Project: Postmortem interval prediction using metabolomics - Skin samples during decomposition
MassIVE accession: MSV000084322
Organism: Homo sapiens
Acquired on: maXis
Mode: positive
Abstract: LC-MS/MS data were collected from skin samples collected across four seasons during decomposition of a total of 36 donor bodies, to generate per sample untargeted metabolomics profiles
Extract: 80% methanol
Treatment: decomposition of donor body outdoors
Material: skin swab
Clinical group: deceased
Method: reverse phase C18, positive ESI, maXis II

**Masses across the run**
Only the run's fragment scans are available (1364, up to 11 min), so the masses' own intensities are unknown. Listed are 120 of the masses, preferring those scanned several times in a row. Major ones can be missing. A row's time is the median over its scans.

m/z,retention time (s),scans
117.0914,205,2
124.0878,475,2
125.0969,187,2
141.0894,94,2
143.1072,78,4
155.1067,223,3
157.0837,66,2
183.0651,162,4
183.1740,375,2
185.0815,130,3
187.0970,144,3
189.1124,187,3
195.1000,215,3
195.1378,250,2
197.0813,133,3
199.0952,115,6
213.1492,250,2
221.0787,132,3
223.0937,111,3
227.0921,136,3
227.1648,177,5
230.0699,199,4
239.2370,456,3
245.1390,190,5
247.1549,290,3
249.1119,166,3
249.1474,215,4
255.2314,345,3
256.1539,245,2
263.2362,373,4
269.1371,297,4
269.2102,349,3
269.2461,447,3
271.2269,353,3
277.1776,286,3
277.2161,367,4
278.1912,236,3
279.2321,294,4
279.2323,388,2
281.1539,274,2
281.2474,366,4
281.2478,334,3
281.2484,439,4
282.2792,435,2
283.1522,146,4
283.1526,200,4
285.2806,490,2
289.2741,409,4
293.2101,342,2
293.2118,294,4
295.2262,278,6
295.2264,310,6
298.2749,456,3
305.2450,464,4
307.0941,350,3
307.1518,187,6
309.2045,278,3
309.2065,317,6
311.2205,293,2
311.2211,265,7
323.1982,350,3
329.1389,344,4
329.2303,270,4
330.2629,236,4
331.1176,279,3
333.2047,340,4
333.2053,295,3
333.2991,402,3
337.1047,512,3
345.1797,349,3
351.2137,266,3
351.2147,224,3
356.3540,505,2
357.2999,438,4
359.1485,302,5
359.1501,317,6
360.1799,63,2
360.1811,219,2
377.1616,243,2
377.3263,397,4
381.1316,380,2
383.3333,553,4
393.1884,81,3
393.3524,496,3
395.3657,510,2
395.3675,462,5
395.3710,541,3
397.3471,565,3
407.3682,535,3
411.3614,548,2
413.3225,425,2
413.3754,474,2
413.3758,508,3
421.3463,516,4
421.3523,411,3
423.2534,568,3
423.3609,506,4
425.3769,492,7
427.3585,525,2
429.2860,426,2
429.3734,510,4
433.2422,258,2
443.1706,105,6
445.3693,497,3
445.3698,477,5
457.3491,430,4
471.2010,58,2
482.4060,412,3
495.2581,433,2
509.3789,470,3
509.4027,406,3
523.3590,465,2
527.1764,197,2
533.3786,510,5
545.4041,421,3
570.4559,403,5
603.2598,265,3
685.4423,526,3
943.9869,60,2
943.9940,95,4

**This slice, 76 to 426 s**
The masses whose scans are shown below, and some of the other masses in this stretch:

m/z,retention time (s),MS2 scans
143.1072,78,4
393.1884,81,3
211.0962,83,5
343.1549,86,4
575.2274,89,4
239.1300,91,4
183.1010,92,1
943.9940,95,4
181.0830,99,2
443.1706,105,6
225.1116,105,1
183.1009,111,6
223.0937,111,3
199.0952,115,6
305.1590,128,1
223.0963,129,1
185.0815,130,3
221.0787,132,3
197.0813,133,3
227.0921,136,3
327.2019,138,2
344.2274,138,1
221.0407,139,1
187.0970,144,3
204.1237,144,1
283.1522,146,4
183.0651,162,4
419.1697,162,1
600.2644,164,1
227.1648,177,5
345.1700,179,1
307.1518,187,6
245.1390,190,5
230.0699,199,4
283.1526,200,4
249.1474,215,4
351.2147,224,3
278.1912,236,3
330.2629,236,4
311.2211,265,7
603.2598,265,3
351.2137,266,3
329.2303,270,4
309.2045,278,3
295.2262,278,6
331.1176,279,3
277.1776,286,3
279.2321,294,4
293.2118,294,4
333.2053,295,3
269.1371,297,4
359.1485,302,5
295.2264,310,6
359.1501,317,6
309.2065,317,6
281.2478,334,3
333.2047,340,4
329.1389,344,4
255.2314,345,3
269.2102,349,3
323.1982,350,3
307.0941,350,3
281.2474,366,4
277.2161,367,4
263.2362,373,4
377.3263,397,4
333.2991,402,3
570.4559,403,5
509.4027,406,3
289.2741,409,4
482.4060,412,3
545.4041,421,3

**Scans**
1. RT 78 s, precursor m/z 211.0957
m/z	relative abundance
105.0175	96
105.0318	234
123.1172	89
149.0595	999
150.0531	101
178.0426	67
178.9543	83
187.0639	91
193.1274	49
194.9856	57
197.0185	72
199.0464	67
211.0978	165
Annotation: [M+H]+ of C11H14O4, probably 2-(2-Hydroxyethoxy)ethyl benzoate, O=C(OCCOCCO)c1ccccc1. This scan alone may not settle the call.
Ranked candidates for C11H14O4 [M+H]+:
2-(2-Hydroxyethoxy)ethyl benzoate, O=C(OCCOCCO)c1ccccc1, p=0.77
none of these, p=0.23
Assigned peaks:
105.0175 C3H5O4+
105.0318 C7H5O+ benzoyl
123.1172 C9H15+ (loss of C2O4)
149.0595 C9H9O2+ (loss of C2H6O2)
211.0978 C11H15O4+ precursor

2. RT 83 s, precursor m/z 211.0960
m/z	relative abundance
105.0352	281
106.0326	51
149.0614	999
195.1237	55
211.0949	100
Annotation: [M+H]+ of C11H14O4, probably 2-(2-Hydroxyethoxy)ethyl benzoate, O=C(OCCOCCO)c1ccccc1.
Ranked candidates for C11H14O4 [M+H]+:
2-(2-Hydroxyethoxy)ethyl benzoate, O=C(OCCOCCO)c1ccccc1, p=0.75
none of these, p=0.25
Assigned peaks:
105.0352 C7H5O+ benzoyl
149.0614 C9H9O2+ (loss of C2H6O2)
211.0949 C11H15O4+ precursor

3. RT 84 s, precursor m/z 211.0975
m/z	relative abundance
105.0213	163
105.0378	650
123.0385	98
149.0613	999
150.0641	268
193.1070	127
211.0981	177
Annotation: Composition C11H15O4+; not identified further. This scan alone may not settle the call. Some main peaks are unassigned, so the spectrum may be mixed.

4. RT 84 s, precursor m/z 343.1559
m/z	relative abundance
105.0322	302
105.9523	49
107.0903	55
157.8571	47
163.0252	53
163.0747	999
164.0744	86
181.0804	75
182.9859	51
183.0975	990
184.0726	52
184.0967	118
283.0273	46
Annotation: [M+H]+ of C20H22O5; a weak lead is Di(propylene glycol) dibenzoate, CC(COCC(C)OC(=O)c1ccccc1)OC(=O)c1ccccc1 or something close to it.
Ranked candidates for C20H22O5 [M+H]+:
Di(propylene glycol) dibenzoate, CC(COCC(C)OC(=O)c1ccccc1)OC(=O)c1ccccc1, p=0.31
2-(2-benzoyloxypropoxy)propyl benzoate, CC(COC(=O)c1ccccc1)OCC(C)OC(=O)c1ccccc1, p=0.20
3-(3-benzoyloxypropoxy)propyl benzoate, O=C(OCCCOCCCOC(=O)c1ccccc1)c1ccccc1, p=0.10
3-(2-benzoyloxypropoxy)propyl benzoate, CC(COCCCOC(=O)c1ccccc1)OC(=O)c1ccccc1, p=0.04
none of these, p=0.35
Assigned peaks:
105.0322 C7H5O+
163.0747 C10H11O2+

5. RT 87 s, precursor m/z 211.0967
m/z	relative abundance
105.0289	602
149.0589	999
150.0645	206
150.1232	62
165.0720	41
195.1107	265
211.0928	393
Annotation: Composition C11H15O4+; not identified further. This scan alone may not settle the call.

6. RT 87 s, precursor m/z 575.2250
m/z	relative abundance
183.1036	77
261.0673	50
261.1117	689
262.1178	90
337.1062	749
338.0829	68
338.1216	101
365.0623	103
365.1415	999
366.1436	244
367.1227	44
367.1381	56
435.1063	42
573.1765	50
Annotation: C31H36NaO9+; most likely C31H36O9 as [M+Na]+. No structure assigned.
Assigned peaks:
183.1036 C10H15O3+
365.1415 C22H21O5+

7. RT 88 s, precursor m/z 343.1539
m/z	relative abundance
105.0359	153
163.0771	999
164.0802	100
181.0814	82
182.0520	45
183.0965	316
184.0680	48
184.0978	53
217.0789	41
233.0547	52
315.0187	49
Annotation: [M+H]+ of C20H22O5, probably Di(propylene glycol) dibenzoate, CC(COCC(C)OC(=O)c1ccccc1)OC(=O)c1ccccc1. This scan alone may not settle the call.
Ranked candidates for C20H22O5 [M+H]+:
Di(propylene glycol) dibenzoate, CC(COCC(C)OC(=O)c1ccccc1)OC(=O)c1ccccc1, p=0.76
none of these, p=0.24
Assigned peaks:
163.0771 C10H11O2+

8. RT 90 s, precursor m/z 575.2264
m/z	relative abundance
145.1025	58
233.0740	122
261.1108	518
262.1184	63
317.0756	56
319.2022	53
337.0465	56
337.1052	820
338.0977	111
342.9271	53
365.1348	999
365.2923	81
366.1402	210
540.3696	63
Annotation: C31H36NaO9+; most likely C31H36O9 as [M+Na]+. No structure assigned. This scan alone may not settle the call.
Assigned peaks:
145.1025 C11H13+
317.0756 C18H14NaO4+
319.2022 C21H28NaO+

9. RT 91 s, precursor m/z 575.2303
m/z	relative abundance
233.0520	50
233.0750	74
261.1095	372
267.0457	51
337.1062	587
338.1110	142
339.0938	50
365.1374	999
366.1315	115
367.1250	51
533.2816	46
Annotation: Tentative composition C31H36NaO9+. This scan alone may not settle the call.

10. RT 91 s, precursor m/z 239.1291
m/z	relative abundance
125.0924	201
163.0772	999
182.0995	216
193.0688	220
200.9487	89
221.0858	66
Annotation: C13H19O4+; most likely C13H18O4 as [M+H]+. No structure assigned. This scan alone may not settle the call.
Assigned peaks:
163.0772 C10H11O2+ (loss of C3H8O2)

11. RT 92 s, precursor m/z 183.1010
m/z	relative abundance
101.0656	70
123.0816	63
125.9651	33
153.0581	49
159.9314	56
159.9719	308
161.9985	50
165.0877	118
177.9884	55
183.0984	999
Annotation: Likely inorganic or metal-containing ion. This scan alone may not settle the call.

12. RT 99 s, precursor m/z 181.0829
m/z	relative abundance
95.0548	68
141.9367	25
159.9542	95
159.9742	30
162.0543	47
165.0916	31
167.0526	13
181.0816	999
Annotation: Tentative composition C8H14NaO3+. This ion alone may not settle the call.

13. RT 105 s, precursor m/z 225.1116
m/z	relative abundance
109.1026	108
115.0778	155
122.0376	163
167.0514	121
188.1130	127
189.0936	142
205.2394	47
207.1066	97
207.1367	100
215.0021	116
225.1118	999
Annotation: Tentative composition C12H17O4+.

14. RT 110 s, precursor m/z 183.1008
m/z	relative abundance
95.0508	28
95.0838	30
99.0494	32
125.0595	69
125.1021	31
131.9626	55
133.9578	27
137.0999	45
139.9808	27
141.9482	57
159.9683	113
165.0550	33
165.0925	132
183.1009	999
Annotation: Composition C10H15O3+; not identified further.

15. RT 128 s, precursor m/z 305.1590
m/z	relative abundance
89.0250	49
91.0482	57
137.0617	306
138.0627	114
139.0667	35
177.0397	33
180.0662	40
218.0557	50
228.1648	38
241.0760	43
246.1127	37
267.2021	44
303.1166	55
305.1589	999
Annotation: Tentative composition C12H26NaO7+. This ion alone may not settle the call.

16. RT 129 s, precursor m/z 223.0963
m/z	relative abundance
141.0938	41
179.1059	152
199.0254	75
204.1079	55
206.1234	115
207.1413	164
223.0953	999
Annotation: Tentative composition C12H15O4+. This scan alone may not settle the call.

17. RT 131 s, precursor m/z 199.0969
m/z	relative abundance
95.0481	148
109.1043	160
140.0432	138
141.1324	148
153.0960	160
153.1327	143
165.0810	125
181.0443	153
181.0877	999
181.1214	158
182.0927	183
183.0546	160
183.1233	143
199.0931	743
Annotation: Losses from the precursor: H2O to 181.0877. Candidate ion formulas, none certain: C10H15O4+ 0.44. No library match.

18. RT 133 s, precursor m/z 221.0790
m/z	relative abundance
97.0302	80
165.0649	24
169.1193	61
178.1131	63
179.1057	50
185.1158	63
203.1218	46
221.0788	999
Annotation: Tentative composition C10H14NaO4+. This ion alone may not settle the call.

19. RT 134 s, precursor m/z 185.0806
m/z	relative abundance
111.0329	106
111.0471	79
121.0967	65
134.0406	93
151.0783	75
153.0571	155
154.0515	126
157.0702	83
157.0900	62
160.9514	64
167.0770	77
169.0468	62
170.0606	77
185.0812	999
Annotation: Composition C9H13O4+; not identified further. This scan alone may not settle the call.

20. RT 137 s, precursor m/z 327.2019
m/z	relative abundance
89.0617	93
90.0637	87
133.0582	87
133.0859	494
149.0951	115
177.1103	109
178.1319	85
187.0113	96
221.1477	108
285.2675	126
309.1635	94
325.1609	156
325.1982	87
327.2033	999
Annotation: Tentatively heptaethylene glycol, OCCOCCOCCOCCOCCOCCOCCO (C14H30O8, [M+H]+).

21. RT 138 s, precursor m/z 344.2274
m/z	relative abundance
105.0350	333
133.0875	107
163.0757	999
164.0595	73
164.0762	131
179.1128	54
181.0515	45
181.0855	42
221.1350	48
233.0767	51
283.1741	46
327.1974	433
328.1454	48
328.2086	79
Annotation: Elutes with scan 20, and the two masses fit one molecule, C14H30O8, as [M+H]+ there and [M+NH4]+ here. [M+NH4]+ of C14H30O8, probably heptaethylene glycol, OCCOCCOCCOCCOCCOCCOCCO. Class: Organooxygen compounds. This scan alone may not settle the call.
Ranked candidates for C14H30O8 [M+NH4]+:
heptaethylene glycol, OCCOCCOCCOCCOCCOCCOCCO, p=0.86
none of these, p=0.14
Assigned peaks:
105.0350 C7H5O+
133.0875 C6H13O3+
163.0757 C10H11O2+
181.0855 C10H13O3+
283.1741 C12H27O7+ (loss of C2H7NO)

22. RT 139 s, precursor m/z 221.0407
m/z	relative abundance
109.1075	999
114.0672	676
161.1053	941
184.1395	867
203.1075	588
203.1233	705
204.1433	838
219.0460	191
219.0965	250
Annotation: Tentative composition C9H10NaO5+. This ion alone may not settle the call.

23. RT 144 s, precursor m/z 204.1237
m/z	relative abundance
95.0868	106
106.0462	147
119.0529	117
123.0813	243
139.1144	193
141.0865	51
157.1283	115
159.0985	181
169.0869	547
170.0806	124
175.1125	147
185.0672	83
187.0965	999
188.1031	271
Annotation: C9H18NO4+; most likely C9H14O4 as [M+NH4]+. No structure assigned.
Ranked candidates for C9H14O4 [M+NH4]+:
5-(2-Methylpropyl)tetrahydro-2-oxo-3-furancarboxylic acid, CC(C)CC1CC(C(=O)O)C(=O)O1, p=0.12
5-Butyltetrahydro-2-oxo-3-furancarboxylic acid, CCCCC1CC(C(=O)O)C(=O)O1, p=0.05
3-(Carboxymethyl)-2,2-dimethylcyclobutanecarboxylic acid, CC1(C)C(CC(=O)O)CC1C(=O)O, p=0.03
4-butyl-5-oxooxolane-2-carboxylic acid, CCCCC1CC(C(=O)O)OC1=O, p=0.03
none of these, p=0.77
Assigned peaks:
95.0868 C7H11+
123.0813 C8H11O+
169.0869 C9H13O3+ (loss of H2O + NH3)
170.0806 C8H12NO3+
187.0965 C9H15O4+ (loss of NH3)

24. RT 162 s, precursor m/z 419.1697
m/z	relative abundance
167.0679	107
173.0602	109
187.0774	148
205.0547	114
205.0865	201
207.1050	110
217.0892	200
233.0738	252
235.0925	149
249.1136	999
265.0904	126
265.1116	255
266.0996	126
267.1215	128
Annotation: Composition C22H27O8+; not identified further.
Assigned peaks:
173.0602 C11H9O2+
187.0774 C12H11O2+
205.0865 C12H13O3+
249.1136 C14H17O4+
265.0904 C10H17O8+
267.1215 C14H19O5+

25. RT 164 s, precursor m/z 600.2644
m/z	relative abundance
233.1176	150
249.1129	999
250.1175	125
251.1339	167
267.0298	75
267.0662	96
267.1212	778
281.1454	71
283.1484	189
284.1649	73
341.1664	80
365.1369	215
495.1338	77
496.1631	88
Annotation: [M+NH4]+ of C28H38O13: Lyoniresinol 9'-glucoside, COc1cc(C2c3c(cc(OC)c(O)c3OC)CC(CO)C2COC2OC(CO)C(O)C(O)C2O)cc(OC)c1O, or an isomer much like it.
Ranked candidates for C28H38O13 [M+NH4]+:
Lyoniresinol 9'-glucoside, COc1cc(C2c3c(cc(OC)c(O)c3OC)CC(CO)C2COC2OC(CO)C(O)C(O)C2O)cc(OC)c1O, p=0.45
Lyoniresinol 9-glucoside, COc1cc(C2c3c(cc(OC)c(O)c3OC)CC(COC3OC(CO)C(O)C(O)C3O)C2CO)cc(OC)c1O, p=0.16
none of these, p=0.39
Assigned peaks:
233.1176 C14H17O3+
249.1129 C14H17O4+
267.0662 C16H11O4+
267.1212 C14H19O5+
283.1484 C22H19+
284.1649 C18H22NO2+

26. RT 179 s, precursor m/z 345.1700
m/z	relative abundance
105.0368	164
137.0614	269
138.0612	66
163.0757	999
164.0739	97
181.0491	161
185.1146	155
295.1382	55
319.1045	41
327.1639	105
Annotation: Composition C20H25O5+; not identified further.
Ranked candidates for C20H26O6 [M+H-H2O]+:
Secoisolariciresinol, COc1cc(CC(CO)C(CO)Cc2ccc(O)c(OC)c2)ccc1O, p=0.21
none of these, p=0.79
Assigned peaks:
137.0614 C8H9O2+
163.0757 C10H11O2+
181.0491 C9H9O4+

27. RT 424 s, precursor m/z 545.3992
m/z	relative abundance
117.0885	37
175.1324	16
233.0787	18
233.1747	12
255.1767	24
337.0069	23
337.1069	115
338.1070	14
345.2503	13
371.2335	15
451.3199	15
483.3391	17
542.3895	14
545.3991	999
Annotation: Tentative composition C28H58NaO8+. This ion alone may not settle the call.

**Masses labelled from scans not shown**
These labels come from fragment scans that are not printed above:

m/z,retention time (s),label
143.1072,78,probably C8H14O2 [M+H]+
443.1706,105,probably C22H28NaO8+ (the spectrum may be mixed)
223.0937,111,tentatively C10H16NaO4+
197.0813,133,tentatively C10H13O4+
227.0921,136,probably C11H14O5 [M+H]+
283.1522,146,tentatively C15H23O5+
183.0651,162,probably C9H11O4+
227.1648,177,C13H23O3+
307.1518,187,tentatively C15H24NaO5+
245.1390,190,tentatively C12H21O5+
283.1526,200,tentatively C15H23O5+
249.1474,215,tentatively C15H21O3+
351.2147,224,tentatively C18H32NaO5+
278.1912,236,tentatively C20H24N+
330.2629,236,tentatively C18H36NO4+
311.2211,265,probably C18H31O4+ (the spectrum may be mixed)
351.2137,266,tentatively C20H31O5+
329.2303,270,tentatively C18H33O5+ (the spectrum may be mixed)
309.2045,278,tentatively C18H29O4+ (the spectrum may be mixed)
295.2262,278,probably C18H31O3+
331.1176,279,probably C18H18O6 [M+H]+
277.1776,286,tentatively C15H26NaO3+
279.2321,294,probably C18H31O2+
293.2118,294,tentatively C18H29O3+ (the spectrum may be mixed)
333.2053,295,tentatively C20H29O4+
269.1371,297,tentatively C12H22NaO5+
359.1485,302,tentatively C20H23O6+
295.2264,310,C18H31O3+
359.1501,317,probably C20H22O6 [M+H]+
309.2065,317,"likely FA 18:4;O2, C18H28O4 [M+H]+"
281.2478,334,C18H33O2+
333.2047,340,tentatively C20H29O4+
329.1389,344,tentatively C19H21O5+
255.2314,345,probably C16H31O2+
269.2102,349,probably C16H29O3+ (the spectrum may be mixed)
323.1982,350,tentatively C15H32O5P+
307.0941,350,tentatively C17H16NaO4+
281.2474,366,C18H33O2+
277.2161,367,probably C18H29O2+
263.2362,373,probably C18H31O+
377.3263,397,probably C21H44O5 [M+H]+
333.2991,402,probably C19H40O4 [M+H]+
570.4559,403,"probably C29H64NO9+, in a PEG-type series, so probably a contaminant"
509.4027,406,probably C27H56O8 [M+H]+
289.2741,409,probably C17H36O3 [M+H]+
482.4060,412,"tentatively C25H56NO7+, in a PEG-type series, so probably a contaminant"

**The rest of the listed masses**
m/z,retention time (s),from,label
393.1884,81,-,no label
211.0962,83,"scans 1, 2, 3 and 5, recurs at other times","likely 2-(2-Hydroxyethoxy)ethyl benzoate, C11H14O4 [M+H]+, usually a lab contaminant (perhaps background, or a peak's tail)"
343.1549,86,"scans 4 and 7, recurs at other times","likely Di(propylene glycol) dibenzoate, C20H22O5 [M+H]+, usually a lab contaminant (perhaps background, or a peak's tail)"
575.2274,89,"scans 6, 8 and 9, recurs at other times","probably C31H36O9 [M+Na]+ (perhaps background, or a peak's tail)"
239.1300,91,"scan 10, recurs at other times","probably C13H18O4 [M+H]+ (perhaps background, or a peak's tail)"
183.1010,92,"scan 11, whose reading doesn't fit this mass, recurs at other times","no label (perhaps background, or a peak's tail)"
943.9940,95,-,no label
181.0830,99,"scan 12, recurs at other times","tentatively C8H14NaO3+ (perhaps background, or a peak's tail)"
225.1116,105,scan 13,tentatively C12H17O4+
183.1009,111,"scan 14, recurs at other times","probably C10H15O3+ (perhaps background, or a peak's tail)"
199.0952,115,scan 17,no label
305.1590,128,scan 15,tentatively C12H26NaO7+
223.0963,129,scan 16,tentatively C12H15O4+
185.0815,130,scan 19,probably C9H13O4+
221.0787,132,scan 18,tentatively C10H14NaO4+
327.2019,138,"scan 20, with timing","probably [M+H]+ of the molecule that gives 344.2274 (likely heptaethylene glycol), usually a lab contaminant"
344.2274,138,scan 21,"likely heptaethylene glycol, C14H30O8 [M+NH4]+, usually a lab contaminant"
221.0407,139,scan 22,tentatively C9H10NaO5+
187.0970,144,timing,probably [M+H]+ of the molecule that gives 204.1237 (C9H14O4)
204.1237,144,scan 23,probably C9H14O4 [M+NH4]+
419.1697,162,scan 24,C22H27O8+
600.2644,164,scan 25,"Lyoniresinol 9'-glucoside or an isomer, C28H38O13 [M+NH4]+"
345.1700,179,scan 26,C20H25O5+
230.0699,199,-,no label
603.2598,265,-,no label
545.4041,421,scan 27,tentatively C28H58NaO8+

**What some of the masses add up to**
- At 138 s, 2 masses probably come from one molecule, likely heptaethylene glycol (C14H30O8), usually a lab contaminant: 344.2274 [M+NH4]+ and 327.2019 [M+H]+.
- At 144 s, 2 masses probably come from one molecule, C9H14O4: 204.1237 [M+NH4]+ and 187.0970 [M+H]+.